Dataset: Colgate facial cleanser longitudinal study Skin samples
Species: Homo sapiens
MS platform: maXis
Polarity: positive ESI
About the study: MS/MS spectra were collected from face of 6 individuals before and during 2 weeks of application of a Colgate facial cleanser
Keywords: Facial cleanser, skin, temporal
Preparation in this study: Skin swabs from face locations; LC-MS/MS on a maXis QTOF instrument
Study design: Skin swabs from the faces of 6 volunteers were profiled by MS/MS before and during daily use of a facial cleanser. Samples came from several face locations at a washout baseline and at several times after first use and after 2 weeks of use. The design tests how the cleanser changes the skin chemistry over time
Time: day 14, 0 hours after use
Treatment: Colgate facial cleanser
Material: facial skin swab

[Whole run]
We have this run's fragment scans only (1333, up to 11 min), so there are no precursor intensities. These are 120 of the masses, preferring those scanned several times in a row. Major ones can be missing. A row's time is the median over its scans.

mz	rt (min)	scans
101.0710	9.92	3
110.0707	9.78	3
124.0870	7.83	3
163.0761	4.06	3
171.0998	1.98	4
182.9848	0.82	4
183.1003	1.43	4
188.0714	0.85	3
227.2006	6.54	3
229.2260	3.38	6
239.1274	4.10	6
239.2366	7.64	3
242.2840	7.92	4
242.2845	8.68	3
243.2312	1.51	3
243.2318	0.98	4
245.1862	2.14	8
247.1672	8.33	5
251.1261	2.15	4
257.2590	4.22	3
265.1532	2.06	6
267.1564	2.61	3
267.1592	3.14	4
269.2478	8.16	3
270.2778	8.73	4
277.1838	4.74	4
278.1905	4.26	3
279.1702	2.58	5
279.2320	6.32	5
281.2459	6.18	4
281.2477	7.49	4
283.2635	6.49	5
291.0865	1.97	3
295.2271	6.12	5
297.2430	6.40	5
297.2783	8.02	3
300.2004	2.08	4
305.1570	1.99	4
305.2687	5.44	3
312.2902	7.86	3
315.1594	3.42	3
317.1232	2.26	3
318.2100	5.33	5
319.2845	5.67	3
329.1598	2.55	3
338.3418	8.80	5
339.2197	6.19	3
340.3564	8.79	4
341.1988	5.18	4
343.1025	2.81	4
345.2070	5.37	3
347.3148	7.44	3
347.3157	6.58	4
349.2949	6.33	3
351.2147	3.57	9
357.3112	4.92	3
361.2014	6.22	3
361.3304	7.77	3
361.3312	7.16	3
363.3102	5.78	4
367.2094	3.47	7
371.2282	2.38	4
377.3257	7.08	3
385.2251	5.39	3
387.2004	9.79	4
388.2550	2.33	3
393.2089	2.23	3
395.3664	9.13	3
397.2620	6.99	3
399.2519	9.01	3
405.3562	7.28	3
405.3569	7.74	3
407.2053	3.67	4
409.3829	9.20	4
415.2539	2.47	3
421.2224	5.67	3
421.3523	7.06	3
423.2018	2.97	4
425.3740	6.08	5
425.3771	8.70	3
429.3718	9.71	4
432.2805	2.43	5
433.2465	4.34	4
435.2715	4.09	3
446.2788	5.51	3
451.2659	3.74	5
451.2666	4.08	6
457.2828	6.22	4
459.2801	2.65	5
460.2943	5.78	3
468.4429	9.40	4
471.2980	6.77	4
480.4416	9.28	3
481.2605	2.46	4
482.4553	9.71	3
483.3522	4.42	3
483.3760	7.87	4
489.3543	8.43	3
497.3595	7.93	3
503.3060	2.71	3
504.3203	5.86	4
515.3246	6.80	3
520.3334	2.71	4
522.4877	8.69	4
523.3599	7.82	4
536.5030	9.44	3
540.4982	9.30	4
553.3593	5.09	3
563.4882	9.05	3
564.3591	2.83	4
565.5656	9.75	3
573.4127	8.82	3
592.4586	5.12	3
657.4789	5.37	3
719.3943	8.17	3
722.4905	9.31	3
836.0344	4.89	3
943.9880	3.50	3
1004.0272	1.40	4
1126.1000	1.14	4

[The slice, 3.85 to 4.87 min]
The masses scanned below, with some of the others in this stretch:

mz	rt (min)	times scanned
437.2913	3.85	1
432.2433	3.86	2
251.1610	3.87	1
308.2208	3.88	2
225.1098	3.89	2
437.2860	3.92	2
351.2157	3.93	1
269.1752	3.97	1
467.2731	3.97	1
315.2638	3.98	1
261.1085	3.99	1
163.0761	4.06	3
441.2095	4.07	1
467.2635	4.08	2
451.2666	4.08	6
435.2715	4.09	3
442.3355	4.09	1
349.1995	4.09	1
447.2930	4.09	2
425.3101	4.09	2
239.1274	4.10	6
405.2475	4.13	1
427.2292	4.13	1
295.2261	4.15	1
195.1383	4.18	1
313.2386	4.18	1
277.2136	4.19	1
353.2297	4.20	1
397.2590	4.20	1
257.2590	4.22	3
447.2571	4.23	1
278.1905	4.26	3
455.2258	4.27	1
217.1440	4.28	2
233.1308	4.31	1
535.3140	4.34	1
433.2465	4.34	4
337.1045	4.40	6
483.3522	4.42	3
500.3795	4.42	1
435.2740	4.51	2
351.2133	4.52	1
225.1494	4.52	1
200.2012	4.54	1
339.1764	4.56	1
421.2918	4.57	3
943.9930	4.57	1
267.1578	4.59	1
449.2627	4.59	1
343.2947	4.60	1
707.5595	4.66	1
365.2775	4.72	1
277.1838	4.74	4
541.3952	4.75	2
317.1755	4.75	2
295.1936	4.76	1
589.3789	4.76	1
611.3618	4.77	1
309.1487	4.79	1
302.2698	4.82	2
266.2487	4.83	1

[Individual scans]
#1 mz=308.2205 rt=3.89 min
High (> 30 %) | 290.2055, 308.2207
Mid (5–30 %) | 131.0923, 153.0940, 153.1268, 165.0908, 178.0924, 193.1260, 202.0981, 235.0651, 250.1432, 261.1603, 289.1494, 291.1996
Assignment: Best ion formula, uncertain: C18H30NO3+. A better scan would help confirm this.

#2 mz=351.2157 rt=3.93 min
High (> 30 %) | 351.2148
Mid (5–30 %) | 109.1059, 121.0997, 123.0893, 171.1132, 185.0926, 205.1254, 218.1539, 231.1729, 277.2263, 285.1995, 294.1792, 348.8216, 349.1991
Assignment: Composition C20H31O5+; not identified further. A better scan would help confirm this. Much of the strong signal is not assigned to this ion.

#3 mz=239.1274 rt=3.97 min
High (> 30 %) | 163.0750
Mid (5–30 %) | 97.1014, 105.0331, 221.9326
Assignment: C13H19O4+; most likely C13H18O4 as [M+H]+. No structure assigned.
Peak assignments:
  163.0750: C10H11O2+
  105.0331: C7H5O+
  97.1014: C7H13+

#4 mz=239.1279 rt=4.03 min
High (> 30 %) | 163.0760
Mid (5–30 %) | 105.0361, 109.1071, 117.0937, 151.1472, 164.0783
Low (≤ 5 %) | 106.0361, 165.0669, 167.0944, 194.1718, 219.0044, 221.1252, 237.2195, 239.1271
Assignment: C13H19O4+; most likely C13H18O4 as [M+H]+. No structure assigned. Class: Benzene and substituted derivatives. A better scan would help confirm this.
Ranked candidates for C13H18O4 [M+H]+:
  17% 1-(2-hydroxypropoxy)propan-2-yl benzoate, CC(O)COCC(C)OC(=O)c1ccccc1
  8% 1-(1-hydroxypropan-2-yloxy)propan-2-yl benzoate, CC(CO)OCC(C)OC(=O)c1ccccc1
  8% 2-(2-hydroxypropoxy)propyl benzoate, CC(O)COC(C)COC(=O)c1ccccc1
  5% 3-(3-hydroxypropoxy)propyl benzoate, O=C(OCCCOCCCO)c1ccccc1
  4% 2-(1-hydroxypropan-2-yloxy)propyl benzoate, CC(CO)OC(C)COC(=O)c1ccccc1
  58% not listed
Peak assignments:
  239.1271: C13H19O4+ precursor
  163.0760: C10H11O2+
  151.1472: C11H19+

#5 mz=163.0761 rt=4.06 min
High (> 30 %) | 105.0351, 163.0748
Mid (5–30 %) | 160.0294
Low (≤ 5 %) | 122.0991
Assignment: Composition C10H11O2+; not identified further. A better scan would help confirm this.

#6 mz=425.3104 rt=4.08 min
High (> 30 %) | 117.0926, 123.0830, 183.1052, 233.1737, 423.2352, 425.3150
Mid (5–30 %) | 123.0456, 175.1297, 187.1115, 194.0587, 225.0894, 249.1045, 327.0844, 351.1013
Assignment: [M+H]+ of C21H44O8; best candidate, uncertain: PPG (7), CC(O)COC(C)COC(C)COC(C)COC(C)COC(C)COC(C)CO. Much of the strong signal is not assigned to this ion.

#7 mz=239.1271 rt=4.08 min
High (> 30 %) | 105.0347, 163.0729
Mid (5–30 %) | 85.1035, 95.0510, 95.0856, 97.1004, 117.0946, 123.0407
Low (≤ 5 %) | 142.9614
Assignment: Composition C13H19O4+; not identified further. A better scan would help confirm this. Much of the strong signal is not assigned to this ion.

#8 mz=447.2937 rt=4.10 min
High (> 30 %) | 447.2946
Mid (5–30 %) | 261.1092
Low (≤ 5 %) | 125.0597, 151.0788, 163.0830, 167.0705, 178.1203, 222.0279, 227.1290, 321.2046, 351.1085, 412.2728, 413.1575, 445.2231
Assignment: Elutes with scan 6, and together they fit one molecule, C21H44O8, as [M+H]+ there and [M+Na]+ here. So this ion is probably C21H44NaO8+.

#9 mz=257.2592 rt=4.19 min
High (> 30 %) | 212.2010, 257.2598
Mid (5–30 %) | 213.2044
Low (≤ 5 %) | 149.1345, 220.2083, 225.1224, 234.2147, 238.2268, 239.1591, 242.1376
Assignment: Likely N-[3-(dimethylamino)propyl]decanamide, CCCCCCCCCC(=O)NCCCN(C)C (C15H32N2O, [M+H]+). A better scan would help confirm this.
Ranked candidates for C15H32N2O [M+H]+:
  72% N-[3-(dimethylamino)propyl]decanamide, CCCCCCCCCC(=O)NCCCN(C)C
  28% not listed
Peak assignments:
  257.2598: C15H33N2O+ precursor
  212.2010: C13H26NO+

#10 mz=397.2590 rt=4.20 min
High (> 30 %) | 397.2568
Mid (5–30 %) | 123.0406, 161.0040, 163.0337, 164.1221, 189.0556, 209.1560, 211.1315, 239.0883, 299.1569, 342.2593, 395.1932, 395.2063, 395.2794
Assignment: Best ion formula, uncertain: C20H38NaO6+. Another ion of the same compound would help confirm this.

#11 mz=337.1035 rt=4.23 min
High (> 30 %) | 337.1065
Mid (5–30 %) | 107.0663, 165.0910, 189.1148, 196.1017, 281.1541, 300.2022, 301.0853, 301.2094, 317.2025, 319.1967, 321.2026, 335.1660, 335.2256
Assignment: Best ion formula, uncertain: C18H18NaO5+. Another ion of the same compound would help confirm this.

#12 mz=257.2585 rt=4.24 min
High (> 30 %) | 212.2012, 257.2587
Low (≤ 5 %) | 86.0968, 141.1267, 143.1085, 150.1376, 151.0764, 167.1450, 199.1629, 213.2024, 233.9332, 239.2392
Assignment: C15H33N2O+; most likely C15H32N2O as [M+H]+. No structure assigned. A better scan would help confirm this.
Ranked candidates for C15H32N2O [M+H]+:
  23% N-[3-(dimethylamino)propyl]decanamide, CCCCCCCCCC(=O)NCCCN(C)C
  6% N-[2-(dimethylamino)ethyl]undecanamide, CCCCCCCCCCC(=O)NCCN(C)C
  71% not listed
Peak assignments:
  257.2587: C15H33N2O+ precursor
  212.2012: C13H26NO+

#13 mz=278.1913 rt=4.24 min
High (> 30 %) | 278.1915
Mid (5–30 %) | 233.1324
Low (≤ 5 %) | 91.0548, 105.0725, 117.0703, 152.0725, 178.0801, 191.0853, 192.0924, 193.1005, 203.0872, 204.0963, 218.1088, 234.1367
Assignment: Composition C20H24N+; not identified further. A better scan would help confirm this.
Peak assignments:
  278.1915: C20H24N+ precursor
  233.1324: C18H17+
  193.1005: C15H13+
  191.0853: C15H11+
  117.0703: C9H9+
  91.0548: C7H7+

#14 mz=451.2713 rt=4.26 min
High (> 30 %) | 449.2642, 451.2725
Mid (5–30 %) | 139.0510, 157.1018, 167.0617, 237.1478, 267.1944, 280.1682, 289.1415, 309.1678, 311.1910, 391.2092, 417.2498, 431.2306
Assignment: Best ion formula, uncertain: C21H40NO9+. The selected precursor is its M+1 isotope peak.

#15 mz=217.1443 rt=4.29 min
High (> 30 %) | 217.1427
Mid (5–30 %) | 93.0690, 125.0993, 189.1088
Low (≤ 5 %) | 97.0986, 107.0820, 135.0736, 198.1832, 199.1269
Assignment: Composition C11H21O4+; not identified further. A better scan would help confirm this.

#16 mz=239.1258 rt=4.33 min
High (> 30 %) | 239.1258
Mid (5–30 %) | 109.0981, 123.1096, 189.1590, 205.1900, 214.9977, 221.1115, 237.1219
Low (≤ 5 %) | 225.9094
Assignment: Best ion formula, uncertain: C11H20NaO4+. A better scan would help confirm this.

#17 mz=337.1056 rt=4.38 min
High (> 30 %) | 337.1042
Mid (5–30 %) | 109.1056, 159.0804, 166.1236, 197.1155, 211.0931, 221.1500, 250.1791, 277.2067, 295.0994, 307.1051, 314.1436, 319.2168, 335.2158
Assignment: Best ion formula, uncertain: C18H18NaO5+. Another ion of the same compound would help confirm this.

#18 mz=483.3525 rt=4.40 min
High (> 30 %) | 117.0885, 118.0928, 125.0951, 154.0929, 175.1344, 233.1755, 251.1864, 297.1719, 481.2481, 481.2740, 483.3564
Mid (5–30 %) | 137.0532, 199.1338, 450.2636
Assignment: [M+H]+ of C24H50O9; best candidate, uncertain: PPG (8), CC(O)COC(C)COC(C)COC(C)COC(C)COC(C)COC(C)COC(C)CO. Much of the strong signal is not assigned to this ion.

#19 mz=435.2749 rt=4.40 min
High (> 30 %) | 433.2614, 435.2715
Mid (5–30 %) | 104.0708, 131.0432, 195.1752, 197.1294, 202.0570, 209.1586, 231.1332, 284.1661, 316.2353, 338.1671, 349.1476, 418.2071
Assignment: Best ion formula, uncertain: C25H39O6+. A better scan would help confirm this. Much of the strong signal is not assigned to this ion.

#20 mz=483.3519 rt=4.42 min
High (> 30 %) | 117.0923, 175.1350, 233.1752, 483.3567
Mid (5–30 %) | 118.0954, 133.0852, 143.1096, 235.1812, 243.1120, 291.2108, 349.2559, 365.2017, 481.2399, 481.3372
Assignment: Likely PPG (8), CC(O)COC(C)COC(C)COC(C)COC(C)COC(C)COC(C)COC(C)CO (C24H50O9, [M+H]+).

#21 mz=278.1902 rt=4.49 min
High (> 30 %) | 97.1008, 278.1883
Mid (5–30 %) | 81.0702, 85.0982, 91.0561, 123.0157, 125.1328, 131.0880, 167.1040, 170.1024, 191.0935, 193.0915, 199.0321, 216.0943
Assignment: Small ions: 125.1328 C9H17+, 97.1008 C7H13+, 81.0702 C6H9+.

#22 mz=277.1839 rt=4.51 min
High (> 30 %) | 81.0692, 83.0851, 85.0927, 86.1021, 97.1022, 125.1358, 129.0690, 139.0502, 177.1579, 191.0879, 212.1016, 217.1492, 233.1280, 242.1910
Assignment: Best ion formula, uncertain: C14H29O3S+. A better scan would help confirm this. Much of the strong signal is not assigned to this ion.

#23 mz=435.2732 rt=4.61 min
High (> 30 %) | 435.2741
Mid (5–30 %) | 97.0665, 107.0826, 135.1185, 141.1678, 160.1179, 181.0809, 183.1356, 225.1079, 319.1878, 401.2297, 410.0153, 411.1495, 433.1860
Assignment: Best ion formula, uncertain: C25H39O6+. A better scan would help confirm this.

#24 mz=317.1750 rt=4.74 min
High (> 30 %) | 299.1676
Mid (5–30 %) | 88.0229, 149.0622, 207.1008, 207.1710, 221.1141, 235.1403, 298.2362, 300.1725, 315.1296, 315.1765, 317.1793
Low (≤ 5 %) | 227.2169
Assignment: Best ion formula, uncertain: C19H25O4+. A better scan would help confirm this.

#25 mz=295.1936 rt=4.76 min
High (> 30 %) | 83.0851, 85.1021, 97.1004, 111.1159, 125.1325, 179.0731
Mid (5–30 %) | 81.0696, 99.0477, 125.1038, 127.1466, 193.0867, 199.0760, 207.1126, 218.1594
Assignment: Best ion formula, uncertain: C14H31O4S+.
Ranked candidates for C14H30O4S [M+H]+:
  14% sodium-tetradecyl-sulfate, CCCCC(CC)CCC(CC(C)C)OS(=O)(=O)O
  10% 2-hydroxytetradecane-1-sulfonic acid, CCCCCCCCCCCCC(O)CS(=O)(=O)O
  6% 8-hydroxytetradecane-2-sulfonic acid, CCCCCCC(O)CCCCCC(C)S(=O)(=O)O
  4% 6-hydroxytetradecane-4-sulfonic acid, CCCCCCCCC(O)CC(CCC)S(=O)(=O)O
  4% 8-hydroxytetradecane-5-sulfonic acid, CCCCCCC(O)CCC(CCCC)S(=O)(=O)O
  62% not listed
Peak assignments:
  179.0731: C7H15O3S+
  125.1325: C9H17+
  111.1159: C8H15+
  97.1004: C7H13+
  85.1021: C6H13+
  83.0851: C6H11+
  81.0696: C6H9+

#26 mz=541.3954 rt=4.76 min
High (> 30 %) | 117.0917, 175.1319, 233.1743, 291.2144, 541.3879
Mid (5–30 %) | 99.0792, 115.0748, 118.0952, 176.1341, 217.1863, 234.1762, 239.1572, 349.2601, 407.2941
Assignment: Likely PPG (9), CC(O)COC(C)COC(C)COC(C)COC(C)COC(C)COC(C)COC(C)COC(C)CO (C27H56O10, [M+H]+). A better scan would help confirm this.
Ranked candidates for C27H56O10 [M+H]+:
  78% PPG (9), CC(O)COC(C)COC(C)COC(C)COC(C)COC(C)COC(C)COC(C)COC(C)CO
  22% not listed
Peak assignments:
  349.2601: C18H37O6+
  233.1743: C12H25O4+
  175.1319: C9H19O3+
  117.0917: C6H13O2+
  115.0748: C6H11O2+

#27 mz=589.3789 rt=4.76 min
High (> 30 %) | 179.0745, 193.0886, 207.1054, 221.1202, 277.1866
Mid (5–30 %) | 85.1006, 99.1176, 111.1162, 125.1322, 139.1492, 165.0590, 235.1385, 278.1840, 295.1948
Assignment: Composition C28H61O8S2+; not identified further.
Peak assignments:
  295.1948: C14H31O4S+
  235.1385: C11H23O3S+
  221.1202: C10H21O3S+
  207.1054: C9H19O3S+
  193.0886: C8H17O3S+
  179.0745: C7H15O3S+
  165.0590: C6H13O3S+
  139.1492: C10H19+
  125.1322: C9H17+
  111.1162: C8H15+
  99.1176: C7H15+
  85.1006: C6H13+

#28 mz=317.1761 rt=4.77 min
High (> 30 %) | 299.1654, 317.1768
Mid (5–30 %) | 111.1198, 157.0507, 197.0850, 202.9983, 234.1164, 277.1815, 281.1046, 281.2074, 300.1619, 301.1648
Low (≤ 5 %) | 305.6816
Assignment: C19H25O4+; most likely C19H24O4 as [M+H]+. No structure assigned. A better scan would help confirm this.
Ranked candidates for C19H24O4 [M+H]+:
  25% C=C(C)C1CC(C)=CC1c1c(O)cc(CCC)c(C(=O)O)c1O
  75% not listed
Peak assignments:
  317.1768: C19H25O4+ precursor
  299.1654: C19H23O3+
  157.0507: C7H9O4+

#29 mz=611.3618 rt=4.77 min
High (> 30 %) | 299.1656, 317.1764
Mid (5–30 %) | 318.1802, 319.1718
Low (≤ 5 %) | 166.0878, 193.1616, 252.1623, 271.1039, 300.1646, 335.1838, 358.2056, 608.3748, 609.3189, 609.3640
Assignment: Best ion formula, uncertain: C28H60NaO8S2+.

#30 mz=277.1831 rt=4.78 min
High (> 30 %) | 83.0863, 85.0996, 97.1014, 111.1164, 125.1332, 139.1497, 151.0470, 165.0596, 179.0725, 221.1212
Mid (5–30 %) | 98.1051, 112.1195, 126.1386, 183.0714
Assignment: Best ion formula, uncertain: C14H29O3S+. A better scan would help confirm this.

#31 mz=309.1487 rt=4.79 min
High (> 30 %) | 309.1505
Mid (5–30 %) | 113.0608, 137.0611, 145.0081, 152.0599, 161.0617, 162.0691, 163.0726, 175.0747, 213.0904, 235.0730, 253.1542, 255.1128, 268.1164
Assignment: Best ion formula, uncertain: C20H21O3+.

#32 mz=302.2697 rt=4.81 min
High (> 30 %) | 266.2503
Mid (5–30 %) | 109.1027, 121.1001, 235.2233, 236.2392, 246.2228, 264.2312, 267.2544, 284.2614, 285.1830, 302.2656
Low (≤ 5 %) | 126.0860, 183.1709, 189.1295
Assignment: A weak lead: SPB 17:1;O3, C17H35NO3, [M+H]+.
Peak assignments:
  284.2614: C17H34NO2+
  266.2503: C17H32NO+
  236.2392: C16H30N+
  109.1027: C8H13+

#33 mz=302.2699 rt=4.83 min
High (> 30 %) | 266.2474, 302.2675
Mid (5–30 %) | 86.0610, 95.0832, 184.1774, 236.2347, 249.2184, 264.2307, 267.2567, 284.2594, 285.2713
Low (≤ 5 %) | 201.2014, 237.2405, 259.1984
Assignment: C17H36NO3+; most likely C17H35NO3 as [M+H]+. No structure assigned. A better scan would help confirm this.
Ranked candidates for C17H35NO3 [M+H]+:
  9% 2-dodecyl-5-(hydroxymethyl)pyrrolidine-3,4-diol, CCCCCCCCCCCCC1NC(CO)C(O)C1O
  9% 2-(hydroxymethyl)-6-undecylpiperidine-3,4-diol, CCCCCCCCCCCC1CC(O)C(O)C(CO)N1
  5% 5-dodecoxypiperidine-3,4-diol, CCCCCCCCCCCCOC1CNCC(O)C1O
  77% not listed
Peak assignments:
  302.2675: C17H36NO3+ precursor
  284.2594: C17H34NO2+
  266.2474: C17H32NO+
  86.0610: C4H8NO+

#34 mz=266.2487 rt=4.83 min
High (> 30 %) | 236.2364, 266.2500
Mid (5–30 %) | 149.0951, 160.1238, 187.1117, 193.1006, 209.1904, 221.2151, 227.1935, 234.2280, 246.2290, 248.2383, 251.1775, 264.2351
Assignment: Best ion formula, uncertain: C17H32NO+. A better scan would help confirm this.

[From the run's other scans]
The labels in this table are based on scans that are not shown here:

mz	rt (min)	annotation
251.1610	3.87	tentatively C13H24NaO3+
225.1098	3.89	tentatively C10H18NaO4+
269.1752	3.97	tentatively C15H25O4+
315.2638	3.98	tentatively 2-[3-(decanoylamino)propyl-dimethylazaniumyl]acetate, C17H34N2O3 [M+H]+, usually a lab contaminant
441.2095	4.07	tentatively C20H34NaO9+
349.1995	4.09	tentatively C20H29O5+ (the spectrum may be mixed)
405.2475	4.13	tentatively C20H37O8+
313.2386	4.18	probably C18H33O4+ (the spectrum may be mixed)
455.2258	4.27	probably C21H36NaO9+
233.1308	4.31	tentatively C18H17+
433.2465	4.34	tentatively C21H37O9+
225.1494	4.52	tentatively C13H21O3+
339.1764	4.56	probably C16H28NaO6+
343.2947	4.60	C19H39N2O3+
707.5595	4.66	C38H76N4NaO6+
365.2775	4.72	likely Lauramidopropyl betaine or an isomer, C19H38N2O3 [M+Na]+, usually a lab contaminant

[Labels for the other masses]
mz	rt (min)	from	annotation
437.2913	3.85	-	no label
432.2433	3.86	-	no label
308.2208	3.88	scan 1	tentatively C18H30NO3+
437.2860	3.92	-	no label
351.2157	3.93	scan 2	probably C20H31O5+ (the spectrum may be mixed)
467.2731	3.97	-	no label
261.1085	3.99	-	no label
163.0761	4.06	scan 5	probably C10H11O2+
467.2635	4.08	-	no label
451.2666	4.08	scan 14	perhaps an isotope peak of C21H40NO9+
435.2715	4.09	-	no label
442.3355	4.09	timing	probably [M+NH4]+ of the molecule that gives 425.3101 (tentatively PPG (7)), usually a lab contaminant
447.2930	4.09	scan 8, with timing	probably [M+Na]+ of the molecule that gives 425.3101 (tentatively PPG (7)), usually a lab contaminant
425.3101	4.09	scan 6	tentatively PPG (7), C21H44O8 [M+H]+ (the spectrum may be mixed), usually a lab contaminant
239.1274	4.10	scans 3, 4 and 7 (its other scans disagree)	probably C13H18O4 [M+H]+
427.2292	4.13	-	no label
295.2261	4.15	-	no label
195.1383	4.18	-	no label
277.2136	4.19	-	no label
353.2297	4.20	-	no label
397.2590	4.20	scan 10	tentatively C20H38NaO6+
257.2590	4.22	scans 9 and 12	likely N-[3-(dimethylamino)propyl]decanamide, C15H32N2O [M+H]+, usually a lab contaminant
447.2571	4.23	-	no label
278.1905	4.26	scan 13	probably C20H24N+
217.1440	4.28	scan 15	probably C11H21O4+
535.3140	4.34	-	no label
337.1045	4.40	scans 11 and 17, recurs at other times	tentatively C18H18NaO5+ (perhaps background, or a peak's tail)
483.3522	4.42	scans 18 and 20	likely PPG (8), C24H50O9 [M+H]+, usually a lab contaminant
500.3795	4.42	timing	probably [M+NH4]+ of the molecule that gives 483.3522 (likely PPG (8)), usually a lab contaminant
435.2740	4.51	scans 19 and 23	tentatively C25H39O6+ (the spectrum may be mixed)
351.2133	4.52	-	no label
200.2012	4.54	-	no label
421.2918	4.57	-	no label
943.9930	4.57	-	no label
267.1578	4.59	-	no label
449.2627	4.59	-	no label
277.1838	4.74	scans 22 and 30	tentatively C14H29O3S+ (the spectrum may be mixed)
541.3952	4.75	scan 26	likely PPG (9), C27H56O10 [M+H]+, usually a lab contaminant
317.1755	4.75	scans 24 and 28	probably C19H24O4 [M+H]+
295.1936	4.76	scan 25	tentatively C14H31O4S+
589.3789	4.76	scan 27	C28H61O8S2+
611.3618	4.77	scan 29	tentatively C28H60NaO8S2+
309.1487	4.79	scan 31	tentatively C20H21O3+
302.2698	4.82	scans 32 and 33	tentatively SPB 17:1;O3, C17H35NO3 [M+H]+
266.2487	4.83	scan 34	tentatively C17H32NO+

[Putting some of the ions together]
- At 4.09 min, 3 masses probably come from one molecule, tentatively PPG (7) (C21H44O8), usually a lab contaminant: 425.3101 [M+H]+, 447.2930 [M+Na]+ and 442.3355 [M+NH4]+.
- At 4.42 min, 2 masses probably come from one molecule, likely PPG (8) (C24H50O9), usually a lab contaminant: 483.3522 [M+H]+ and 500.3795 [M+NH4]+.